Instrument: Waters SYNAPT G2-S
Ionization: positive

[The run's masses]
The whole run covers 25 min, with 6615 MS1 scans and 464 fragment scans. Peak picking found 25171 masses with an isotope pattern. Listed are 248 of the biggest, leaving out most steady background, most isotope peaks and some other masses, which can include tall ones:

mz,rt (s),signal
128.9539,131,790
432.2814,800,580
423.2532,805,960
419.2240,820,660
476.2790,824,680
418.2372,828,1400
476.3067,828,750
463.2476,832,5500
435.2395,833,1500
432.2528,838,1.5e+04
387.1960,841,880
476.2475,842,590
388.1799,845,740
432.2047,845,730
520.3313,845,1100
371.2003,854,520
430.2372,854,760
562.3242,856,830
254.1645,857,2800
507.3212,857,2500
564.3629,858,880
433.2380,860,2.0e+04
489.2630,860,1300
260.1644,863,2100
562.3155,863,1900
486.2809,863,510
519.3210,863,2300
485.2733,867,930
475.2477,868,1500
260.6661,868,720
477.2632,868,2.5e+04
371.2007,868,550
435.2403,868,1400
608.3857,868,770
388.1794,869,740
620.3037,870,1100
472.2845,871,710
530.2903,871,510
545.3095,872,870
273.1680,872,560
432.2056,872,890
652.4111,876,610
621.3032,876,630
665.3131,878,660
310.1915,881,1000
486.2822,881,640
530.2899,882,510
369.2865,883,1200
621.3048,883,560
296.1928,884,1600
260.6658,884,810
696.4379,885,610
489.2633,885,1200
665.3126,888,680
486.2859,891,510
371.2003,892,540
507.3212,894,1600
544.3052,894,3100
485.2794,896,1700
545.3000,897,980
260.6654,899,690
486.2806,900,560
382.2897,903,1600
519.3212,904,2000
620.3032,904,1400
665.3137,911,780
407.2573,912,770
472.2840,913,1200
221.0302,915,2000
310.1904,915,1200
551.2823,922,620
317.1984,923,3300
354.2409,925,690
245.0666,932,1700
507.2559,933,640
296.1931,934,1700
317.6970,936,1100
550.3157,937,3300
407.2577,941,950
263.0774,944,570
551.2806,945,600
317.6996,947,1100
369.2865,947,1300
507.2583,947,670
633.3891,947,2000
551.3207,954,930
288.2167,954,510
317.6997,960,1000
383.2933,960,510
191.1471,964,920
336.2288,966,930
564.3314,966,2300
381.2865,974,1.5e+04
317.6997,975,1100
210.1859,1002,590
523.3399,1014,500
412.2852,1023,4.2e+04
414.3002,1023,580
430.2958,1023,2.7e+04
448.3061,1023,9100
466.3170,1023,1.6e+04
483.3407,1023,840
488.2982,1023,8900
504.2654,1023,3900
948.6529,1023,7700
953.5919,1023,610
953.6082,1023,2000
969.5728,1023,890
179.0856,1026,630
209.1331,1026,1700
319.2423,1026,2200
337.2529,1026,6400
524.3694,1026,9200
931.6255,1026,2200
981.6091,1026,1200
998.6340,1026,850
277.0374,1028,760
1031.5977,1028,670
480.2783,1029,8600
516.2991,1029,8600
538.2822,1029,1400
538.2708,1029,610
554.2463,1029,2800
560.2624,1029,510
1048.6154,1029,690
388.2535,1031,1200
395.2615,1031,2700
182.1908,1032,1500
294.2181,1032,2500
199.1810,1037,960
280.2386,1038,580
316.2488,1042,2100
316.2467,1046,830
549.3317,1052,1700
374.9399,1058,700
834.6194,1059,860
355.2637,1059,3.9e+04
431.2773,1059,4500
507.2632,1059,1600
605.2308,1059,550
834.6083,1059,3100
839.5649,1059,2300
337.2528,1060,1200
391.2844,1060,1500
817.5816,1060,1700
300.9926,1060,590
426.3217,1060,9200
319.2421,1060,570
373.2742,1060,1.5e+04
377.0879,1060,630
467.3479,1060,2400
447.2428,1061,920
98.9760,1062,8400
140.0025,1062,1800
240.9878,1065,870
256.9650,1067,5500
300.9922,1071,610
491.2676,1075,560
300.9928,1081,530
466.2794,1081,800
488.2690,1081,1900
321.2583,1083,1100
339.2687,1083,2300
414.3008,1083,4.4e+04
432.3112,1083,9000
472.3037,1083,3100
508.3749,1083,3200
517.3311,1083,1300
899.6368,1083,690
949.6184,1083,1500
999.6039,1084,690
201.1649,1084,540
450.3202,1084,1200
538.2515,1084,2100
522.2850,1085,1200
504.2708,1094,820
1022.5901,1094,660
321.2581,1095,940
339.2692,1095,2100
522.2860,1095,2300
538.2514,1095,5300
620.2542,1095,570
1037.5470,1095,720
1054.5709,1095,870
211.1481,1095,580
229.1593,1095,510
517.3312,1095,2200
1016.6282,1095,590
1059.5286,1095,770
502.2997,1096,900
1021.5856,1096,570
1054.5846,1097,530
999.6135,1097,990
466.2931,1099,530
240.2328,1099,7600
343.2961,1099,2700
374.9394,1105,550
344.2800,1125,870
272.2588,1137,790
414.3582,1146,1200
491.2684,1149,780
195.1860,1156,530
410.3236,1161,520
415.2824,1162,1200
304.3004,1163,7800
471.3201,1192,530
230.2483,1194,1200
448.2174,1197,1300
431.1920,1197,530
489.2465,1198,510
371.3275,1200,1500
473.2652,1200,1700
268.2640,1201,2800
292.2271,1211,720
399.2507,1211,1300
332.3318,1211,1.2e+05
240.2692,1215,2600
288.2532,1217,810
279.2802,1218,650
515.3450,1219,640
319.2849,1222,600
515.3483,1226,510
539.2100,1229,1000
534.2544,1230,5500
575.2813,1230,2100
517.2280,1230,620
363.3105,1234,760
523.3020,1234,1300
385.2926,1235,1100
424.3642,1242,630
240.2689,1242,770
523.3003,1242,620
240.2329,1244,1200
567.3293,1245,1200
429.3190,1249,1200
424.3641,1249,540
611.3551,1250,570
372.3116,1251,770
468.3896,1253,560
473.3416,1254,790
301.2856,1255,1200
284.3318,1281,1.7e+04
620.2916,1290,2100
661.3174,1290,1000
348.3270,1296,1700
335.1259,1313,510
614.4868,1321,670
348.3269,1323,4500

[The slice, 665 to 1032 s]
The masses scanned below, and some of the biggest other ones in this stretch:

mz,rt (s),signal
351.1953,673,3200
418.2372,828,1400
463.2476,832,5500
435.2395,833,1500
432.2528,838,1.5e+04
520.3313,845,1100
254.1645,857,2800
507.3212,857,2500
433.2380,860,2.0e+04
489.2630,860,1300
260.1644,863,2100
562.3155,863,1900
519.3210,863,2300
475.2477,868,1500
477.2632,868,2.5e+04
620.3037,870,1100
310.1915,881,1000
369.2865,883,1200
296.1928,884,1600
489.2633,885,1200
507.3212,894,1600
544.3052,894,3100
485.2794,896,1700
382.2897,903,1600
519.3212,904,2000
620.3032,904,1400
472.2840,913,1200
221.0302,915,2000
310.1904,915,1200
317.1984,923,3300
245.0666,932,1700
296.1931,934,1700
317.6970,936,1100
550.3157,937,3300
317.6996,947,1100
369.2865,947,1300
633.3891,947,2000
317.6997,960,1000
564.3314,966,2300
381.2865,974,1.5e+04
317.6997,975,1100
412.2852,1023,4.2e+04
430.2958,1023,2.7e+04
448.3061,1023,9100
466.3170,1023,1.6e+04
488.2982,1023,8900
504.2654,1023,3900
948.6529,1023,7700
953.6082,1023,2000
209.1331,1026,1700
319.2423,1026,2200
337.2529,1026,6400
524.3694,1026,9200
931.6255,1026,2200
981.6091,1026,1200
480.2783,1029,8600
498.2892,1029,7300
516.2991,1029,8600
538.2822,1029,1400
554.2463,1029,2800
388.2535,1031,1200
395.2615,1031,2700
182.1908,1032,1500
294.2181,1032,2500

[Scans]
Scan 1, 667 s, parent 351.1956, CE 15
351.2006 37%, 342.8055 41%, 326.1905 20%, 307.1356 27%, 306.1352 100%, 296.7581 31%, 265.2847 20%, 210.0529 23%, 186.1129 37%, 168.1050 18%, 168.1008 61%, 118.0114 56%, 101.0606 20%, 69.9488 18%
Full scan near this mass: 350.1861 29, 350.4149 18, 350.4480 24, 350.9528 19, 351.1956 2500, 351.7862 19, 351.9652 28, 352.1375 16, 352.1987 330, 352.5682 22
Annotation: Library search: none. No formula scored well. Losses from the precursor: C2H7N to 306.1352.

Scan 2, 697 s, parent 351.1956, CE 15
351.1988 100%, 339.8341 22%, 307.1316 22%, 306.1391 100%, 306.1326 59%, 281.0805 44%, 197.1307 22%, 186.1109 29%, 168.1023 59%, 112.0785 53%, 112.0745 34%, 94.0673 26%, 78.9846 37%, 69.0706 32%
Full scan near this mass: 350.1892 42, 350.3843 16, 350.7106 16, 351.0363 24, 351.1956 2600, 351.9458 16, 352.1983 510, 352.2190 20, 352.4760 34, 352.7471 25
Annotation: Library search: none. No formula scored well. Losses from the precursor: C2H7N to 306.1391.

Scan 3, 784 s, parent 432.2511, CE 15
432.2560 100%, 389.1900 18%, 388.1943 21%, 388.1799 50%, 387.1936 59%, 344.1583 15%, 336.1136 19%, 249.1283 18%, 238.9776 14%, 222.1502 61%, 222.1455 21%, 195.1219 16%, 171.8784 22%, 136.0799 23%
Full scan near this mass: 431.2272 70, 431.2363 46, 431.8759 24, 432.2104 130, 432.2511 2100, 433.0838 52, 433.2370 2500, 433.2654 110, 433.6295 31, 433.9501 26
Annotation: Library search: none. No formula scored well. Losses from the precursor: C2H7N to 387.1936.

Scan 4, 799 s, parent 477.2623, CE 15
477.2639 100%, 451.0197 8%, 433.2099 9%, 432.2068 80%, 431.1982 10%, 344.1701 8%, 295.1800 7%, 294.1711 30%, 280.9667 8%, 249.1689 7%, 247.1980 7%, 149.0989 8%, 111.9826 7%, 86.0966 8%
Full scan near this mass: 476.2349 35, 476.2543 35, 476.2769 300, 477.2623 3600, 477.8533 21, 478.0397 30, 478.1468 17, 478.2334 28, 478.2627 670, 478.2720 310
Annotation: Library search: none. No formula scored well. Losses from the precursor: C2H7N to 432.2068.

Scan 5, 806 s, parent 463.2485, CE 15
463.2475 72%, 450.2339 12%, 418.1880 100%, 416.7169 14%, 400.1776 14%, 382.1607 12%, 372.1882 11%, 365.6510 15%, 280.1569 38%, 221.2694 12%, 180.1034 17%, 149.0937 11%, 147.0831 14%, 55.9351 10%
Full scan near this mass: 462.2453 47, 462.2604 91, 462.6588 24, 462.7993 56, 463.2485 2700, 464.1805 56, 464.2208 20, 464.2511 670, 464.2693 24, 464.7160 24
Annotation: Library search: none. No formula scored well. Losses from the precursor: C2H7N to 418.1880, C3H9NO2 to 372.1882.

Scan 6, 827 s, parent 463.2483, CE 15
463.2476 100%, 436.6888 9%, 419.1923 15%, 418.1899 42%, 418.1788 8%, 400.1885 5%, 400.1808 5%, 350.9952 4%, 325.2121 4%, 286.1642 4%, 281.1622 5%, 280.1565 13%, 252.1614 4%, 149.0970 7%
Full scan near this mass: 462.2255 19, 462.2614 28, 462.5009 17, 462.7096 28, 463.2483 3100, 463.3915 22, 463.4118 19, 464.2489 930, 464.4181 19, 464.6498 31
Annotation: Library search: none. No formula scored well. Losses from the precursor: C2H7N to 418.1899.

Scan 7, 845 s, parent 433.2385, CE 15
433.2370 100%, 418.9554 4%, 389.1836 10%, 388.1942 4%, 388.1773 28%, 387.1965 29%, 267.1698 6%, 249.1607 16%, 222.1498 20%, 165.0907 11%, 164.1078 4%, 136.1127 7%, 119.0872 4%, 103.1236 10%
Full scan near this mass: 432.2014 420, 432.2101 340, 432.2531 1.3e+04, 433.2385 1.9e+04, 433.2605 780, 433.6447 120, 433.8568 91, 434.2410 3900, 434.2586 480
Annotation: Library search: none. No formula scored well. Losses from the precursor: C2H7N to 388.1773, C2H6O to 387.1965.

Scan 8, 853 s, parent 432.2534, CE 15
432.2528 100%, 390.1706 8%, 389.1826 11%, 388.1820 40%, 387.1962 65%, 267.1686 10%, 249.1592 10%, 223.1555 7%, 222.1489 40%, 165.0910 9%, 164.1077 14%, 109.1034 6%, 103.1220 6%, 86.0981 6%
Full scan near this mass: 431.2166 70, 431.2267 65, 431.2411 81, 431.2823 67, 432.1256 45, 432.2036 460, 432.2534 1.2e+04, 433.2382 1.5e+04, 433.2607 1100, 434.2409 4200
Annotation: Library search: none. No formula scored well. Losses from the precursor: C2H7N to 387.1962.

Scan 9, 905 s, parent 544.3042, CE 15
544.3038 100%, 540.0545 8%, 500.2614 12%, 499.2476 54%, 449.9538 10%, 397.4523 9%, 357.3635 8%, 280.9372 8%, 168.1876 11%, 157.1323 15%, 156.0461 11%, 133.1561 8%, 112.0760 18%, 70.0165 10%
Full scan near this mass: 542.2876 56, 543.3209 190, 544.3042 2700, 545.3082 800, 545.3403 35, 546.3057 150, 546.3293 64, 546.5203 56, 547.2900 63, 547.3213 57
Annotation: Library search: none. No formula scored well. Losses from the precursor: C2H7N to 499.2476.

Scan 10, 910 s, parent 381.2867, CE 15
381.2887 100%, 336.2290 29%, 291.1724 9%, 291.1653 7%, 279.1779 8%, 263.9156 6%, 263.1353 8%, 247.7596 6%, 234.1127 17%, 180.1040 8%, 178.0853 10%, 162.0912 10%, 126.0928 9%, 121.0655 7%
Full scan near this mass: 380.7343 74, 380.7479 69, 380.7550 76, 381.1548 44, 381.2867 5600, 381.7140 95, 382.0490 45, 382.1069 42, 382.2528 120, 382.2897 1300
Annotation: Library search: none. No formula scored well. Losses from the precursor: C2H7N to 336.2290.

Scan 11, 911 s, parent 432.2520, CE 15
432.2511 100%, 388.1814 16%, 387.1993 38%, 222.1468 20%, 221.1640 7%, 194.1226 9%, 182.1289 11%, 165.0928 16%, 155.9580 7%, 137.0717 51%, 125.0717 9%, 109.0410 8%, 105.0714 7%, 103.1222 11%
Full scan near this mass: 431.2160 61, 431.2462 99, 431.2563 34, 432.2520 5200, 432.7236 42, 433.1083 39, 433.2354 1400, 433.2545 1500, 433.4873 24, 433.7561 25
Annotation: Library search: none. No formula scored well.

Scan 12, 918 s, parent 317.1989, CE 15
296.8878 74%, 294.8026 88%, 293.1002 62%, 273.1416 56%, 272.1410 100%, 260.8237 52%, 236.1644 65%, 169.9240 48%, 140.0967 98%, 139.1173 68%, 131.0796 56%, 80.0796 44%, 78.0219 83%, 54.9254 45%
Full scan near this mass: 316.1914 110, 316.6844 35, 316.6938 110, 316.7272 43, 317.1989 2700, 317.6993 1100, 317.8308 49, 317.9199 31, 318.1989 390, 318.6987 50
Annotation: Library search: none. No formula scored well. Losses from the precursor: C2H7N to 272.1410.

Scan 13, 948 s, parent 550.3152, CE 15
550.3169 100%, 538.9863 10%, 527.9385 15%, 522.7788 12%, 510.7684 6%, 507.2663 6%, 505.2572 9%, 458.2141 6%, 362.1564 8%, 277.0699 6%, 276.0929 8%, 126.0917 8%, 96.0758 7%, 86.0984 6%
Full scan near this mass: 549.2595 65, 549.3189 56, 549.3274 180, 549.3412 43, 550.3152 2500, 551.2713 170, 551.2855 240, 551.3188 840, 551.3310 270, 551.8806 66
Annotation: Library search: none. No formula scored well. Losses from the precursor: C2H7N to 505.2572.

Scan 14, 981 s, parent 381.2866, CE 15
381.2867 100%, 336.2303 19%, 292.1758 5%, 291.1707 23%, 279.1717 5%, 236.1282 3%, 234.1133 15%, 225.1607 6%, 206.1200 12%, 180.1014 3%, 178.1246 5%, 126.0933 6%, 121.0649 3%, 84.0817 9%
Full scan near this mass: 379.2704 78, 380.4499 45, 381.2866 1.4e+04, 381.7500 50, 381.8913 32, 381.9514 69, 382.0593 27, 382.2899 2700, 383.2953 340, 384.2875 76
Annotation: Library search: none. No formula scored well. Losses from the precursor: C2H7N to 336.2303.

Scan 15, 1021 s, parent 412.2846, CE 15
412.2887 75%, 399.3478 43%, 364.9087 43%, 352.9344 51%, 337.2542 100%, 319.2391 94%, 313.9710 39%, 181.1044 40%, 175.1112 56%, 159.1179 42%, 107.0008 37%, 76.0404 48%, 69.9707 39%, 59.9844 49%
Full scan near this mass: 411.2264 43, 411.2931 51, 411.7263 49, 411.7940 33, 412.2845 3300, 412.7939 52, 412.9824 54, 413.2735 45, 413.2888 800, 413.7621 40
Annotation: Ion formula C26H38NO3+; adduct and structure open. Possibly formed in the source.
Fragment ions:
76.0404 C2H6NO2+
159.1179 C12H15+
175.1112 C12H15O+
319.2391 C24H31+
337.2542 C24H33O+

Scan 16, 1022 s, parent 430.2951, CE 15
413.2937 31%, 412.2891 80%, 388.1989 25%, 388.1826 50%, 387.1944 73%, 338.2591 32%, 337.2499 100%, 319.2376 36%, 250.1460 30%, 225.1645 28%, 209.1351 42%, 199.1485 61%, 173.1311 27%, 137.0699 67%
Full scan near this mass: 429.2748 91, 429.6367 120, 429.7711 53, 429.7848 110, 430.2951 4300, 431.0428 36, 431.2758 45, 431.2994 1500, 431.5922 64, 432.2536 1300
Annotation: Ion formula C26H40NO4+; adduct and structure open. This ion alone may not settle the call. Much of the strong signal is not assigned to this ion.

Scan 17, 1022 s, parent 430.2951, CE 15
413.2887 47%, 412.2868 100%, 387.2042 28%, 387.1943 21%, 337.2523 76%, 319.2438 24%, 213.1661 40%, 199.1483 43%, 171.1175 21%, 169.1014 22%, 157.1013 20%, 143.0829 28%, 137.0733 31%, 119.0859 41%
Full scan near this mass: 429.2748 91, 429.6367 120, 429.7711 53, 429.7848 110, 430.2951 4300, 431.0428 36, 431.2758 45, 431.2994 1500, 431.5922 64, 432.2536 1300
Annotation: Ion formula C26H40NO4+; adduct and structure open.
Fragment ions:
119.0859 C9H11+
157.1013 C12H13+
169.1014 C13H13+
171.1175 C13H15+
199.1483 C15H19+
319.2438 C24H31+
337.2523 C24H33O+
412.2868 C26H38NO3+

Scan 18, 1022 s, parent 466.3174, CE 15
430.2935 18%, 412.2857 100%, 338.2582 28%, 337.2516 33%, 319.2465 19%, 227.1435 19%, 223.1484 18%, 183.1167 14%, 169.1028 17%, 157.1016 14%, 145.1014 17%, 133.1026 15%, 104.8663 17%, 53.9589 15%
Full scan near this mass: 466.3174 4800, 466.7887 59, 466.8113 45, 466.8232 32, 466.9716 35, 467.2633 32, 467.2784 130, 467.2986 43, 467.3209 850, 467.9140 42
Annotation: [M+H]+ of C26H43NO6: glycocholic acid, CC(CCC(=O)NCC(=O)O)C1CCC2C3C(O)CC4CC(O)CCC4(C)C3CC(O)C12C, or an isomer much like it. Likely class: Steroids and steroid derivatives.
Structure candidates for C26H43NO6 [M+H]+, most likely first:
glycocholic acid, CC(CCC(=O)NCC(=O)O)C1CCC2C3C(O)CC4CC(O)CCC4(C)C3CC(O)C12C 0.48
CC(CCC(=O)NCC(=O)O)C1CCC2C3(O)CCC4CC(O)CCC4(C)C3CC(O)C12C 0.12
CC(CCC(=O)O)C1CCC2C3C(O)CC4CC(O)CC(C(=O)CN)C4(C)C3CC(O)C12C 0.04
glycohyocholic acid, CC(CCC(=O)NCC(=O)O)C1CCC2C3C(O)C(O)C4CC(O)CCC4(C)C3CCC12C 0.04
something else 0.32
Fragment ions:
145.1014 C11H13+
157.1016 C12H13+
183.1167 C14H15+
223.1484 C17H19+
227.1435 C16H19O+
319.2465 C17H35O5+
337.2516 C24H33O+
412.2857 C26H38NO3+
430.2935 C26H40NO4+

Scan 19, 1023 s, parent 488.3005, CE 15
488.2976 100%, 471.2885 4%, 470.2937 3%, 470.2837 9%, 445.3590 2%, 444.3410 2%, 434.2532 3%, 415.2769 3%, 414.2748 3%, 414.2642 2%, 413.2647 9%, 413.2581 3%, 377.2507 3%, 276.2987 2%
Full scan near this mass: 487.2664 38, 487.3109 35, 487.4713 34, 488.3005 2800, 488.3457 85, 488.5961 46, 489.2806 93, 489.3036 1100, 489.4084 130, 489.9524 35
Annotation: Elutes with scan 18, and the two masses fit one molecule, C26H43NO6, as [M+H]+ there and [M+Na]+ here. That would make the ion C26H43NNaO6+.
Fragment ions:
413.2647 C24H38NaO4+
415.2769 C24H40NaO4+
470.2837 C26H41NNaO5+
488.2976 C26H43NNaO6+ precursor

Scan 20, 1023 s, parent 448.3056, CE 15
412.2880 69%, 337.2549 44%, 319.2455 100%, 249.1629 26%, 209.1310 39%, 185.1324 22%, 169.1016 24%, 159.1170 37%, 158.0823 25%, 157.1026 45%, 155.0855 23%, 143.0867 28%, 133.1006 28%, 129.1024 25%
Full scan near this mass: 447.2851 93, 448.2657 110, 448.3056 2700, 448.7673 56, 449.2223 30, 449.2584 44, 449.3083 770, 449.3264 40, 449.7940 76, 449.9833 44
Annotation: Ion formula C26H42NO5+; adduct and structure open. Likely class: Steroids and steroid derivatives.
Fragment ions:
133.1006 C10H13+
143.0867 C11H11+
155.0855 C12H11+
158.0823 C7H12NO3+
159.1170 C12H15+
169.1016 C13H13+
185.1324 C14H17+
209.1310 C16H17+
319.2455 C17H35O5+
337.2549 C24H33O+

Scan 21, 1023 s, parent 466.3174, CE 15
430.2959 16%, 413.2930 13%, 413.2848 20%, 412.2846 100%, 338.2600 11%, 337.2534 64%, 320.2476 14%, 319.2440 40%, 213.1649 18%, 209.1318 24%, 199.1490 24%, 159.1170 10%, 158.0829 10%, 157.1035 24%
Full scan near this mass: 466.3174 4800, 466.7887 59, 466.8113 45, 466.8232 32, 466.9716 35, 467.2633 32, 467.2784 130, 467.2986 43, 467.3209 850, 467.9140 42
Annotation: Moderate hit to glycocholic acid, CC(CCC(O)=NCC(=O)O)C1CCC2C3C(O)CC4CC(O)CCC4(C)C3CC(O)C12C; C26H43NO6 as [M+H]+. The formula is firmer than the structure. Alternative with the same formula: glycohyocholic acid (CC(CCC(=O)NCC(=O)O)C1CCC2C3C(O)C(O)C4CC(O)CCC4(C)C3CCC12C). Compound class: Lipids and lipid-like molecules / Steroids and steroid derivatives.
Fragment ions:
159.1170 C12H15+
199.1490 C15H19+
209.1318 C16H17+
213.1649 C16H21+
412.2846 C26H38NO3+
430.2959 C26H40NO4+

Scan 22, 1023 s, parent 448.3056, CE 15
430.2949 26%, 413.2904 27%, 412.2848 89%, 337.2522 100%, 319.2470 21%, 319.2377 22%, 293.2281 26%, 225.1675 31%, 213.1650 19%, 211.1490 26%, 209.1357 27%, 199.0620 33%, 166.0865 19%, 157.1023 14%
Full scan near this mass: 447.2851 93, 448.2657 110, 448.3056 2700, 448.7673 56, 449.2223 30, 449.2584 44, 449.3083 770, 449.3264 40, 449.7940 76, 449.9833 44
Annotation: Ion formula C26H42NO5+; adduct and structure open. Likely class: Steroids and steroid derivatives.
Fragment ions:
157.1023 C12H13+
166.0865 C9H12NO2+
209.1357 C9H21O5+
211.1490 C16H19+
213.1650 C16H21+
293.2281 C15H33O5+
319.2377 C24H31+
319.2470 C17H35O5+
337.2522 C24H33O+
412.2848 C26H38NO3+
430.2949 C26H40NO4+

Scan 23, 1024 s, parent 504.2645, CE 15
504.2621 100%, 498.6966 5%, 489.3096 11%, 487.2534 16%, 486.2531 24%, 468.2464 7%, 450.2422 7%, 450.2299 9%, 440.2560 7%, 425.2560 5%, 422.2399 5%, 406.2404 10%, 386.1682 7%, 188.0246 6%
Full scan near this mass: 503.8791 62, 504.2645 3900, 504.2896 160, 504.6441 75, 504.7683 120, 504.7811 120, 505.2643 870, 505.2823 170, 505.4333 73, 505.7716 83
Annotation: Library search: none. No formula scored well. Losses from the precursor: H2O to 486.2531, 2 H2O to 468.2464, 3 H2O to 450.2299.

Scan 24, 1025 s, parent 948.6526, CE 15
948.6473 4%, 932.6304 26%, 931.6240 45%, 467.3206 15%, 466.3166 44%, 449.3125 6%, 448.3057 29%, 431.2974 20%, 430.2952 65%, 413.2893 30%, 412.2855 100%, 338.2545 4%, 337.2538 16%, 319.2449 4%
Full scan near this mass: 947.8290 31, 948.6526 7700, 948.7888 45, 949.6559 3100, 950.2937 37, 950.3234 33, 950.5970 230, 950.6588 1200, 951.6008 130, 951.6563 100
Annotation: Elutes with scan 18, and the two masses fit one molecule, C26H43NO6, as [M+H]+ there and [2M+NH4]+ here. [2M+NH4]+ of C26H43NO6; best candidate, uncertain: glycocholic acid, CC(CCC(=O)NCC(=O)O)C1CCC2C3C(O)CC4CC(O)CCC4(C)C3CC(O)C12C. Likely class: Steroids and steroid derivatives. This ion alone may not settle the call.
Fragment ions:
430.2952 C26H40NO4+
448.3057 C26H42NO5+
931.6240 C52H87N2O12+
948.6473 C52H90N3O12+ precursor

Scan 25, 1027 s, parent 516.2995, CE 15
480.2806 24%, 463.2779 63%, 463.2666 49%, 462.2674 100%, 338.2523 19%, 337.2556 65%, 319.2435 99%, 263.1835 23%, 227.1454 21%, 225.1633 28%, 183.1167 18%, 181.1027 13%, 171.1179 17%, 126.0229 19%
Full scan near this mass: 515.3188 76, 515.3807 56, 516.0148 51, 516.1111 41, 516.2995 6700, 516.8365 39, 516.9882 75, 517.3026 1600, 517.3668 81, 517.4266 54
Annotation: Tentatively Taurocholic acid, CC(CCC(=O)NCCS(=O)(=O)O)C1CCC2C3C(O)CC4CC(O)CCC4(C)C3CC(O)C12C or a related isomer (C26H45NO7S, [M+H]+).
Fragment ions:
126.0229 C2H8NO3S+
181.1027 C11H17S+
183.1167 C14H15+
225.1633 C17H21+
227.1454 C13H23OS+
462.2674 C26H40NO4S+
463.2666 C23H43O7S+
480.2806 C26H42NO5S+

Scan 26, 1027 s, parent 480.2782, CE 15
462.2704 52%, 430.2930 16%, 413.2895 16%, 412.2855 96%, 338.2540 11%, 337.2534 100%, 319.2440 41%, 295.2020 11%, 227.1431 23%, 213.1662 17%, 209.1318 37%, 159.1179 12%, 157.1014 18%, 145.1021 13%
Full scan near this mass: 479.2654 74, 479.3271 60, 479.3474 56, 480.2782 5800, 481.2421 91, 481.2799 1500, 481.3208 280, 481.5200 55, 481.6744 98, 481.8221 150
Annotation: Elutes with scan 25, whose fragments include this mass, so it may be a piece broken off in the ion source. Going by this scan only: Tentative composition C26H42NO5S+. Likely class: Steroids and steroid derivatives. Possibly formed in the source.
Fragment ions:
157.1014 C12H13+
209.1318 C16H17+
213.1662 C13H25S+
295.2020 C21H27O+
430.2930 C26H40NO4+
462.2704 C26H40NO4S+

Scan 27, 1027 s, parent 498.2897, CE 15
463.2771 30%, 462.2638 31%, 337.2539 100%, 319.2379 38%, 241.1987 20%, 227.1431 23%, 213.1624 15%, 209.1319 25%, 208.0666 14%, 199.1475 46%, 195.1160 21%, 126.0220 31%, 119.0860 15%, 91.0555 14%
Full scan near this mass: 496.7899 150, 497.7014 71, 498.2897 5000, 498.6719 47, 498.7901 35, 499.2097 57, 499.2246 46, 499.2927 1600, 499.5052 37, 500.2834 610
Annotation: Ion C26H44NO6S+, likely [M+H]+ of C26H43NO6S; structure open. Likely class: Steroids and steroid derivatives.
Fragment ions:
119.0860 C9H11+
126.0220 C2H8NO3S+
195.1160 C15H15+
199.1475 C15H19+
209.1319 C16H17+
213.1624 C16H21+
241.1987 C15H29S+
319.2379 C24H31+
462.2638 C26H40NO4S+

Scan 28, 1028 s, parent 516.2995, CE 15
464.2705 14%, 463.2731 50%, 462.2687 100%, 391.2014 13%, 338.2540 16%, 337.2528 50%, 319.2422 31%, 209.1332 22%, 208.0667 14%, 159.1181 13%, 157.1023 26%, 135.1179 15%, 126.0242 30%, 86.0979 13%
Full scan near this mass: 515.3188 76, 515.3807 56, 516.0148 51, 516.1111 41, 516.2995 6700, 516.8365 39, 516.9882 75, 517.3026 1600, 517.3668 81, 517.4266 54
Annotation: Ion C26H46NO7S+, likely [M+H]+ of C26H45NO7S; structure open.
Structure candidates for C26H45NO7S [M+H]+, most likely first:
CC(CCC(=O)NCCS(=O)(=O)O)C1CCC2C3(O)CCC4CC(O)CCC4(C)C3CC(O)C12C 0.07
Taurocholic acid, CC(CCC(=O)NCCS(=O)(=O)O)C1CCC2C3C(O)CC4CC(O)CCC4(C)C3CC(O)C12C 0.06
something else 0.87
Fragment ions:
86.0979 C5H12N+
135.1179 C10H15+
159.1181 C9H19S+
462.2687 C26H40NO4S+
463.2731 C23H43O7S+

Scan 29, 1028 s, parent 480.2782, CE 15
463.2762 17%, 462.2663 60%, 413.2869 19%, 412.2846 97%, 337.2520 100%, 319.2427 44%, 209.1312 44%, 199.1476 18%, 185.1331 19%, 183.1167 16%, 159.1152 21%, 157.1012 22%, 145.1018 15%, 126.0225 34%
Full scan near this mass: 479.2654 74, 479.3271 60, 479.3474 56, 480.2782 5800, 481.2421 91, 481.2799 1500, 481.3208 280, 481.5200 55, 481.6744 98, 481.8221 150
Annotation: Comes out with scan 25, which has this ion among its fragments, so it may be a piece broken off in the ion source. From this scan alone: Tentative composition C26H42NO5S+. Likely class: Steroids and steroid derivatives. Possibly formed in the source.
Fragment ions:
126.0225 C2H8NO3S+
145.1018 C11H13+
157.1012 C12H13+
159.1152 C12H15+
183.1167 C14H15+
199.1476 C15H19+
209.1312 C16H17+
462.2663 C26H40NO4S+

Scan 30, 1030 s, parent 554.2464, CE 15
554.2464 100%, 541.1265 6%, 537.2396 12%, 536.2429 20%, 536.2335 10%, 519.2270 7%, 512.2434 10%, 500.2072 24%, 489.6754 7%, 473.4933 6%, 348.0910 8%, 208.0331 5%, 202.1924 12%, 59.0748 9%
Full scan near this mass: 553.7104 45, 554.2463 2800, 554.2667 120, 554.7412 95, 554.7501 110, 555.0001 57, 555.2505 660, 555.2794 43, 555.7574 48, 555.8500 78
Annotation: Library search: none. No formula scored well. Losses from the precursor: H2O to 536.2335.

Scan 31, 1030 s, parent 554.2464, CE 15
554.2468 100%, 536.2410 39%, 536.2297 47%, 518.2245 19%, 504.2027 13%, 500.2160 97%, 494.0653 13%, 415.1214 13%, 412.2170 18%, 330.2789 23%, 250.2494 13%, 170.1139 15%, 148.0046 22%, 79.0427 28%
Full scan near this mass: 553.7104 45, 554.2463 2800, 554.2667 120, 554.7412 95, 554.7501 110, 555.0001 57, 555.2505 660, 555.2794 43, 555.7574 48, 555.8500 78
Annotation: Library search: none. No formula scored well. Losses from the precursor: 2 H2O to 518.2245, 3 H2O to 500.2160.

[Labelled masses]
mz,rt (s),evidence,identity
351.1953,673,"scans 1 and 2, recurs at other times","unassigned (perhaps background, or a peak's tail)"
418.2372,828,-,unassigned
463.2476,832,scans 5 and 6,unassigned
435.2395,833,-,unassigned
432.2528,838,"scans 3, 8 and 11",unassigned
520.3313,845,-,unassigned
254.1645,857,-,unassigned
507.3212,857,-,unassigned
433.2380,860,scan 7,unassigned
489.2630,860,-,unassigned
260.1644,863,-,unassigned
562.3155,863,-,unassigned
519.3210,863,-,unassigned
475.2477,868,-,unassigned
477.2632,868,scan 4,unassigned
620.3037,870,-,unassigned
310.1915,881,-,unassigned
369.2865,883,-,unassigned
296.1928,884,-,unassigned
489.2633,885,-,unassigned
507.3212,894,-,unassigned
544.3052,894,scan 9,unassigned
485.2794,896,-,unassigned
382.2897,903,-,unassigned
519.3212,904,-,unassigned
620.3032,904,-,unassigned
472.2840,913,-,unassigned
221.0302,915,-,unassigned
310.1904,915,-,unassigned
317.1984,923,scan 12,unassigned
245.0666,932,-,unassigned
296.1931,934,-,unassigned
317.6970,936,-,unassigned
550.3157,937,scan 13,unassigned
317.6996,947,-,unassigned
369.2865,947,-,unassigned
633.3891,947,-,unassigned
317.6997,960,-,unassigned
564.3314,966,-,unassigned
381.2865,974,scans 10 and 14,unassigned
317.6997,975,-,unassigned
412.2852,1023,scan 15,probably C26H38NO3+
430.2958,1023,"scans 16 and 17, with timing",probably [M+H-2H2O]+ of the molecule that gives 466.3170 (glycocholic acid or an isomer)
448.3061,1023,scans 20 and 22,C26H42NO5+
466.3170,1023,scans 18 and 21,"glycocholic acid or an isomer, C26H43NO6 [M+H]+"
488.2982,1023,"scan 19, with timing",probably [M+Na]+ of the molecule that gives 466.3170 (glycocholic acid or an isomer)
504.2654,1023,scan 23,unassigned
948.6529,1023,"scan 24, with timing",probably [2M+NH4]+ of the molecule that gives 466.3170 (glycocholic acid or an isomer)
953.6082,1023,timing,probably [2M+Na]+ of the molecule that gives 466.3170 (glycocholic acid or an isomer)
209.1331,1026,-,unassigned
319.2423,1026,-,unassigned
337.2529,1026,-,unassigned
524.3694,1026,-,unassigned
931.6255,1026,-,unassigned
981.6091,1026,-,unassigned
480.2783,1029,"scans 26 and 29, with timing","C26H42NO5S+, probably an in-source fragment of the molecule that gives 516.2991 (tentatively Taurocholic acid or an isomer)"
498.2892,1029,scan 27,probably C26H43NO6S [M+H]+
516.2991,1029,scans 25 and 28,"tentatively Taurocholic acid or an isomer, C26H45NO7S [M+H]+"
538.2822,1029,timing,probably [M+Na]+ of the molecule that gives 516.2991 (tentatively Taurocholic acid or an isomer)
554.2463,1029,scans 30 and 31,unassigned
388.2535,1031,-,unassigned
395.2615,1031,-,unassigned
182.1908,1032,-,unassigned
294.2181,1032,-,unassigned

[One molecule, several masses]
- At 1023 s, 5 masses probably come from one molecule, glycocholic acid or an isomer (C26H43NO6): 466.3170 [M+H]+, 488.2982 [M+Na]+, 430.2958 [M+H-2H2O]+, 953.6082 [2M+Na]+ and 948.6529 [2M+NH4]+.
- At 1029 s, 3 masses probably come from one molecule, tentatively Taurocholic acid or an isomer (C26H45NO7S): 516.2991 [M+H]+, 538.2822 [M+Na]+ and 480.2783 fragment.